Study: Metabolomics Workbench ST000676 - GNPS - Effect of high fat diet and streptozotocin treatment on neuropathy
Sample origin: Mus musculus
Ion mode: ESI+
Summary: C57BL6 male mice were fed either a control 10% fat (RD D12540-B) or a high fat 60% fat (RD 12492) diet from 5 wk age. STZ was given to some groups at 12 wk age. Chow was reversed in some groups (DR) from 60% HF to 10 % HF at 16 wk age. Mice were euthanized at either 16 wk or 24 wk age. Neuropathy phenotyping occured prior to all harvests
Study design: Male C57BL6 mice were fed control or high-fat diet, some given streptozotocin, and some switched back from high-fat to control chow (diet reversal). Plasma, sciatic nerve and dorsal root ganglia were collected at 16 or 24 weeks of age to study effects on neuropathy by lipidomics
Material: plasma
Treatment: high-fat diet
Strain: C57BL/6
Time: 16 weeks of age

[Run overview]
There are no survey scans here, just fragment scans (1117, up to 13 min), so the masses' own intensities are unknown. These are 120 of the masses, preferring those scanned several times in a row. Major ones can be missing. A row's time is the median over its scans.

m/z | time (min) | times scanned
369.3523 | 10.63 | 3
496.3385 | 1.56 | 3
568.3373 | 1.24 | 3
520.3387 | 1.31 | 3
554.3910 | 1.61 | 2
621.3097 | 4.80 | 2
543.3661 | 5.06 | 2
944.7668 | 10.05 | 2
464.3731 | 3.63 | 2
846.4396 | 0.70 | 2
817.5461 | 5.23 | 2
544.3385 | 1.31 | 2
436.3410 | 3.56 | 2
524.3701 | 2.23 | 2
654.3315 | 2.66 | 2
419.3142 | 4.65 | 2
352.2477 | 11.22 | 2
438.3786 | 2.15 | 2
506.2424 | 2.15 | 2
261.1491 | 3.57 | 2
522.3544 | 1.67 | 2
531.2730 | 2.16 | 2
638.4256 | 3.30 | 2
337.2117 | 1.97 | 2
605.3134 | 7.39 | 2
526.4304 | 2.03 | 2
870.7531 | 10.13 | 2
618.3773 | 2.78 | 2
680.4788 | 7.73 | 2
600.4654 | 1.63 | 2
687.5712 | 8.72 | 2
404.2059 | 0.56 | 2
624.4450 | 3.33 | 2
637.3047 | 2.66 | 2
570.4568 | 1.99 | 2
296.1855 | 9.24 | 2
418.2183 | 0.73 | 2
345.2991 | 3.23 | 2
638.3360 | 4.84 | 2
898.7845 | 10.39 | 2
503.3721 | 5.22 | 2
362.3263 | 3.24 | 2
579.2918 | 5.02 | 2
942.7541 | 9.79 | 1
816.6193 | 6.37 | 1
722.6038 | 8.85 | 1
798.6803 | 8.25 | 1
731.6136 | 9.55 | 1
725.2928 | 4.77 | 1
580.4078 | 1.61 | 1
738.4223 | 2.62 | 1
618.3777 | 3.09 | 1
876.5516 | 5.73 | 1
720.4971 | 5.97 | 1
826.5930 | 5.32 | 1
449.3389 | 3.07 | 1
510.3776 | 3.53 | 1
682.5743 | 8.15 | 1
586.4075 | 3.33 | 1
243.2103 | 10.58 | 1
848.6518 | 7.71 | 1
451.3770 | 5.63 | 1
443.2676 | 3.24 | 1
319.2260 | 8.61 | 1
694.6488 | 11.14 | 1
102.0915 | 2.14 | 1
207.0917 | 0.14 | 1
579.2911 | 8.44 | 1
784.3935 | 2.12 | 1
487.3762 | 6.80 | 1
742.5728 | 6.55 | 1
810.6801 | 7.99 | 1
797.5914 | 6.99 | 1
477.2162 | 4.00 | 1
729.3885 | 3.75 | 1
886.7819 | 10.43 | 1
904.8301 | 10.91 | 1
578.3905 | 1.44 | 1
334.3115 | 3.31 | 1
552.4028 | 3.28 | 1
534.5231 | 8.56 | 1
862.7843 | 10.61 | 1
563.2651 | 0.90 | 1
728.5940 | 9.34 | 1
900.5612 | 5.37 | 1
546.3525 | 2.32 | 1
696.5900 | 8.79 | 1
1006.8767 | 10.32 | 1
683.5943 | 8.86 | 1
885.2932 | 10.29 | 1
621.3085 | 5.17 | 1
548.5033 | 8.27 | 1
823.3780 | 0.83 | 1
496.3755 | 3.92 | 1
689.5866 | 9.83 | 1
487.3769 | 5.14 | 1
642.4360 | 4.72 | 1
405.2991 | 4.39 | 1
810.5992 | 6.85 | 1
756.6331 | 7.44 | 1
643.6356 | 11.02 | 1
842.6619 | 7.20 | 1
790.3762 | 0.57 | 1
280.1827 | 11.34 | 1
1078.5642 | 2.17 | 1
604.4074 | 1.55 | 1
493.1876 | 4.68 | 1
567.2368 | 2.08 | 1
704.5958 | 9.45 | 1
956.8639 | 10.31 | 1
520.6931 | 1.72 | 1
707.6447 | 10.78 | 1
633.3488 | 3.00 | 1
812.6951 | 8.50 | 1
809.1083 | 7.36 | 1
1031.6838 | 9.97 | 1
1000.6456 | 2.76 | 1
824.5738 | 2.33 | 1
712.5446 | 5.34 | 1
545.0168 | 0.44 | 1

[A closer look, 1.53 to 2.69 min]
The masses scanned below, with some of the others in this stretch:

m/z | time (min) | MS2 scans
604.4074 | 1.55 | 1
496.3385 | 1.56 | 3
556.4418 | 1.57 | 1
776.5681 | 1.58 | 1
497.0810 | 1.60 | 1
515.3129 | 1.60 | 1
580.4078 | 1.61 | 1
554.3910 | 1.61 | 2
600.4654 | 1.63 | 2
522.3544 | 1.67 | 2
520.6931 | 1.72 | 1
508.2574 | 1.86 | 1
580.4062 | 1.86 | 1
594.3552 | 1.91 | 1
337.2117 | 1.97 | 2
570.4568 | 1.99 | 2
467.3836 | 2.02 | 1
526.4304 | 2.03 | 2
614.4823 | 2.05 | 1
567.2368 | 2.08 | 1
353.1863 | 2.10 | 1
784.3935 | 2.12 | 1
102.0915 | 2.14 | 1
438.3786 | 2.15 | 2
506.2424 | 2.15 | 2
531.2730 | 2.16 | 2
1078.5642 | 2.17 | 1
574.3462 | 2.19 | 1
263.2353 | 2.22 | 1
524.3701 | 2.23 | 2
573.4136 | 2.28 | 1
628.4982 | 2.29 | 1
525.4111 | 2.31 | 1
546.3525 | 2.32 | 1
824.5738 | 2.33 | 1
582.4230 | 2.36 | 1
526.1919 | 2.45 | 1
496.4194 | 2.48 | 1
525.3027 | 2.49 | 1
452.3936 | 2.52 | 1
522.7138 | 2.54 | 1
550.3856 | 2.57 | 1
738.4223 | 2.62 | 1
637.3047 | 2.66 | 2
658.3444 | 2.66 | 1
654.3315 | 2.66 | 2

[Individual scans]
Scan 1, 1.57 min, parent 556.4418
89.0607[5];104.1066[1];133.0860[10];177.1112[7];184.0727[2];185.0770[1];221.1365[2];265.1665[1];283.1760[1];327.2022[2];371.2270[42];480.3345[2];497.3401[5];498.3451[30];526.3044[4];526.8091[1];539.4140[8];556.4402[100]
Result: [M+NH4]+ of C28H58O9; a weak lead is Octaethylene glycol monododecyl ether, CCCCCCCCCCCCOCCOCCOCCOCCOCCOCCOCCOCCO or something close to it. (p = 0.60).
Fragment ions: m/z 556.4402 C28H62NO9+ precursor; m/z 539.4140 C28H59O9+ loss of NH3; m/z 371.2270 C16H35O9+ loss of C12H27N; m/z 327.2022 C14H31O8+; m/z 177.1112 C8H17O4+; m/z 133.0860 C6H13O3+; m/z 89.0607 C4H9O2+

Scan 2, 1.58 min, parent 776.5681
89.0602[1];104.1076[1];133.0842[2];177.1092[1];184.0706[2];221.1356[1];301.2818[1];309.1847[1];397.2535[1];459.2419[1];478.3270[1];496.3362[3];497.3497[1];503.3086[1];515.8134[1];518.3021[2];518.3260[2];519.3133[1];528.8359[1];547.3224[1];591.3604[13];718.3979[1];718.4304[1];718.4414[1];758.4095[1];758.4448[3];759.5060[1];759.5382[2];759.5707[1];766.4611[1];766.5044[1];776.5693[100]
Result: Low-mass fragments fit 104.1076 C5H14NO+, 89.0602 C4H9O2+. Formula: undetermined. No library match.

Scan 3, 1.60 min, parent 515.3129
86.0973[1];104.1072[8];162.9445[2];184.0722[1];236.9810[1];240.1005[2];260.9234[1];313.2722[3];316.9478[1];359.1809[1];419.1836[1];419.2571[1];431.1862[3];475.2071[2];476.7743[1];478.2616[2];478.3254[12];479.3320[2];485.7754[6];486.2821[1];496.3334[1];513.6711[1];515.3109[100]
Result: Low-mass fragments fit 104.1072 C5H14NO+, 86.0973 C5H12N+. Often a marker: 104.1072 (choline); isomers are possible. Formula: undetermined. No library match.

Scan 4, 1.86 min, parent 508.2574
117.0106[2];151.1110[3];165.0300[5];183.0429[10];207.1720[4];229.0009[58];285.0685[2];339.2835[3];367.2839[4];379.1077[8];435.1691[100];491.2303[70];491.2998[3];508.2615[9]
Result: Ion formula probably C23H44NO7P2+. (p = 0.57).
Fragment ions: m/z 508.2615 C23H44NO7P2+ precursor; m/z 491.2303 C23H41O7P2+ loss of NH3; m/z 435.1691 C19H33O7P2+ loss of C4H11N; m/z 379.1077 C15H25O7P2+ loss of C8H19N; m/z 165.0300 C5H10O4P+

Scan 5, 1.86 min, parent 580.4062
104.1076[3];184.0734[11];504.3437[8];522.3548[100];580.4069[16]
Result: Formula: undetermined. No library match.

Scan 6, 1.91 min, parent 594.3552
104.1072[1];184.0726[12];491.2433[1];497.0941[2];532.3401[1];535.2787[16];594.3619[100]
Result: Low-mass fragments fit 104.1072 C5H14NO+. Ranked ion formulas (unconfirmed): C32H53NO7P+, score 0.16. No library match.

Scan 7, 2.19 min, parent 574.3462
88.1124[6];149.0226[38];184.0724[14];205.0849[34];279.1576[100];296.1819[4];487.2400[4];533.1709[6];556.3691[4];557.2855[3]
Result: Low-mass fragments fit 88.1124 C5H14N+. Ranked ion formulas (unconfirmed): C27H54NNaO8P+, score 0.32. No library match.

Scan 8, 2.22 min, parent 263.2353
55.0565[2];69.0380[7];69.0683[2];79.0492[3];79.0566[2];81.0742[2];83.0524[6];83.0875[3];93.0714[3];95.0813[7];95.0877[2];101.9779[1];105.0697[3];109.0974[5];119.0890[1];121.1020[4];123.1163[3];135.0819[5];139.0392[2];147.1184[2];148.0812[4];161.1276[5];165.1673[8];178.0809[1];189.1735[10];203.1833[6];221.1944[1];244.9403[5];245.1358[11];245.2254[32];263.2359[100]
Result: Composition C18H31O+; not identified further.

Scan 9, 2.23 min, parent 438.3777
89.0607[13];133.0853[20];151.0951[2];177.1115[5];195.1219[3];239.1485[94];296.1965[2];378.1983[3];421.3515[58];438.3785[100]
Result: Likely formula C23H48O6 ([M+NH4]+, ion C23H52NO6+). (p = 0.98).
Candidates for C23H48O6 [M+NH4]+, with the chance of each: 2-[2-[2-[2-(2-tridecoxyethoxy)ethoxy]ethoxy]ethoxy]ethanol, CCCCCCCCCCCCCOCCOCCOCCOCCOCCO (20%); CCCCCCCCCCCC(C)OCCOCCOCCOCCOCCO (in silico) (8%); CC(C)CC(C)CCCC(C)CCOCCOCCOCCOCCOCCO (3%); other (69%)
Fragment ions: m/z 438.3785 C23H52NO6+ precursor; m/z 421.3515 C23H49O6+ loss of NH3; m/z 239.1485 C10H23O6+ loss of C13H29N

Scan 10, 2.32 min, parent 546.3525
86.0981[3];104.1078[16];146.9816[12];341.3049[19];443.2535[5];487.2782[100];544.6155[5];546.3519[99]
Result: LPC 18:0, C26H54NO7P, [M+Na]+ (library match).
Fragment ions: m/z 546.3519 C26H54NNaO7P+ precursor; m/z 487.2782 C23H45NaO7P+ loss of C3H9N; m/z 443.2535 C21H41NaO6P+ loss of C5H13NO; m/z 341.3049 C21H41O3+; m/z 146.9816 C2H5NaO4P+; m/z 104.1078 C5H14NO+

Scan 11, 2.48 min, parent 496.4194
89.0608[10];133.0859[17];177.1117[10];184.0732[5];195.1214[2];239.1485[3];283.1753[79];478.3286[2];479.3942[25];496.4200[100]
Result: Likely formula C26H54O7 ([M+NH4]+, ion C26H58NO7+). (p = 0.99).
Fragment ions: m/z 496.4200 C26H58NO7+ precursor; m/z 479.3942 C26H55O7+ loss of NH3; m/z 283.1753 C12H27O7+

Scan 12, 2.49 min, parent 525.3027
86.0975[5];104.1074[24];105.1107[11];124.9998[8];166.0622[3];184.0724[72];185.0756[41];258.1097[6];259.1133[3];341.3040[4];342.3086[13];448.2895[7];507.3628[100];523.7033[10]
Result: Low-mass fragments fit 104.1074 C5H14NO+, 86.0975 C5H12N+. Often a marker: 104.1074 (choline); isomers are possible. Formula: undetermined. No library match.

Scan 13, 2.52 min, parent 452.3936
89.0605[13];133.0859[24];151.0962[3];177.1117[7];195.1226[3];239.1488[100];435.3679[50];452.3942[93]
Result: Likely formula C24H50O6 ([M+NH4]+, ion C24H54NO6+). (p = 0.98).
Candidates for C24H50O6 [M+NH4]+, with the chance of each: CCCCCCCCCCCCCCOCCOCCOCCOCCOCCO (43%); CCCCCCCCCCCCC(C)OCCOCCOCCOCCOCCO (in silico) (5%); other (52%)
Fragment ions: m/z 452.3942 C24H54NO6+ precursor; m/z 435.3679 C24H51O6+ loss of NH3; m/z 239.1488 C10H23O6+

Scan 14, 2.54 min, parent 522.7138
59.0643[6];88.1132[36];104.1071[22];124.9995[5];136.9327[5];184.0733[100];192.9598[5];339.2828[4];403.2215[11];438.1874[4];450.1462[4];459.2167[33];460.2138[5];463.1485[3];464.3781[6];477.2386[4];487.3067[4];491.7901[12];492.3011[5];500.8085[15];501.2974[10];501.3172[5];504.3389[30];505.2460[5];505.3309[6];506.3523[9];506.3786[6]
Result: Low-mass fragments fit 104.1071 C5H14NO+, 88.1132 C5H14N+. Often a marker: 104.1071 (choline); isomers are possible. Formula: undetermined. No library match.

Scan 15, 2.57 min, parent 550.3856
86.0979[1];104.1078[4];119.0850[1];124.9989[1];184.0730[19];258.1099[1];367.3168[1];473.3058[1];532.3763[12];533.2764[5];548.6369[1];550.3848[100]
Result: [M+H]+ of LPC 20:1, C28H56NO7P (rule-based lipid annotation).
Fragment ions: m/z 550.3848 C28H57NO7P+ precursor; m/z 532.3763 C28H55NO6P+ loss of H2O; m/z 184.0730 C5H15NO4P+; m/z 124.9989 C2H6O4P+; m/z 104.1078 C5H14NO+

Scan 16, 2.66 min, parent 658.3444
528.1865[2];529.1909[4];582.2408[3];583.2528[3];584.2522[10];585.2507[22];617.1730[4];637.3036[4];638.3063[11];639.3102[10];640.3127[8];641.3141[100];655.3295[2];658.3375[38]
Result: Ranked ion formulas (unconfirmed): C32H52NO13+, score 0.53; C38H48N3O7+, score 0.16. If right, neutral C32H48O13, [M+NH4]+. Assuming C32H52NO13+: assigned product ions: 641.3141 C32H49O13+, 585.2507 C28H41O13+, 529.1909 C24H33O13+. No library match.

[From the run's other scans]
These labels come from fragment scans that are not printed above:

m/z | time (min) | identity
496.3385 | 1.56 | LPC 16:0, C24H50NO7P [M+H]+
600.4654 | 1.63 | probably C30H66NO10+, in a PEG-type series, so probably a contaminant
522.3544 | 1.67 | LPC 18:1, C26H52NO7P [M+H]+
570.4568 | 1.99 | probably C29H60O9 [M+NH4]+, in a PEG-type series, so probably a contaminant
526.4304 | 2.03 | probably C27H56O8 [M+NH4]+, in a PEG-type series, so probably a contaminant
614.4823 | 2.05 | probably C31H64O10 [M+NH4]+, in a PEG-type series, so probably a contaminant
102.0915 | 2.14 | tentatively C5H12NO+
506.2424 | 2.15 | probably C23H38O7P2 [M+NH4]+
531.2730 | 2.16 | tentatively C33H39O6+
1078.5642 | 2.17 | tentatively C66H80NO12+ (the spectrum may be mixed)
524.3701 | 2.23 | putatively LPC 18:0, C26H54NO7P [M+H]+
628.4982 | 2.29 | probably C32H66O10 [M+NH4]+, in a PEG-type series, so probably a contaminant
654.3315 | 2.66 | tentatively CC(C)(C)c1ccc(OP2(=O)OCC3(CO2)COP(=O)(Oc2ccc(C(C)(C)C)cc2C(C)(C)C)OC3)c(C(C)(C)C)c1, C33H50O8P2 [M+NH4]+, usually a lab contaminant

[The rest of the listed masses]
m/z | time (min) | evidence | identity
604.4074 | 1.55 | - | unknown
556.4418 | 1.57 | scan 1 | tentatively Octaethylene glycol monododecyl ether or an isomer, C28H58O9 [M+NH4]+, usually a lab contaminant
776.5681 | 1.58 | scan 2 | unknown
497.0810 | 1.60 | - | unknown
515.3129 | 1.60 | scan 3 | unknown
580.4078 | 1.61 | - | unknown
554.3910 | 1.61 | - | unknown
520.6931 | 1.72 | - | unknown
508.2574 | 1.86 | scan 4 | tentatively C23H44NO7P2+
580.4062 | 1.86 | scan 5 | unknown
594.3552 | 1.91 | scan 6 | unknown
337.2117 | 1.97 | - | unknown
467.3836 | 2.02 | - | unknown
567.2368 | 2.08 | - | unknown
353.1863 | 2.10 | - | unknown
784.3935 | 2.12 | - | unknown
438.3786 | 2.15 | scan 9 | probably C23H48O6 [M+NH4]+, in a PEG-type series, so probably a contaminant
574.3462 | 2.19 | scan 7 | unknown
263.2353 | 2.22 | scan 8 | probably C18H31O+
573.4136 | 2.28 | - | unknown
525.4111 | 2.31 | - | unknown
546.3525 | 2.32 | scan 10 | putatively LPC 18:0, C26H54NO7P [M+Na]+
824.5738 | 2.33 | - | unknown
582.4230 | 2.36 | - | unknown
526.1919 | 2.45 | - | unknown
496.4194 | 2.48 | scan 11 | probably C26H54O7 [M+NH4]+, in a PEG-type series, so probably a contaminant
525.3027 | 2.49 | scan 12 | unknown
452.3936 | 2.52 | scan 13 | probably C24H50O6 [M+NH4]+, in a PEG-type series, so probably a contaminant
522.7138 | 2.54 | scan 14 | unknown
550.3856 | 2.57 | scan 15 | LPC 20:1, C28H56NO7P [M+H]+
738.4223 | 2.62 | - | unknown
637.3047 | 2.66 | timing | probably [M+H]+ of the molecule that gives 654.3315 (C33H50O8P2), usually a lab contaminant
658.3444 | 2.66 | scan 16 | unknown

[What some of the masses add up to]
- At 2.66 min, 2 masses probably come from one molecule, tentatively CC(C)(C)c1ccc(OP2(=O)OCC3(CO2)COP(=O)(Oc2ccc(C(C)(C)C)cc2C(C)(C)C)OC3)c(C(C)(C)C)c1 (C33H50O8P2), usually a lab contaminant: 654.3315 [M+NH4]+ and 637.3047 [M+H]+.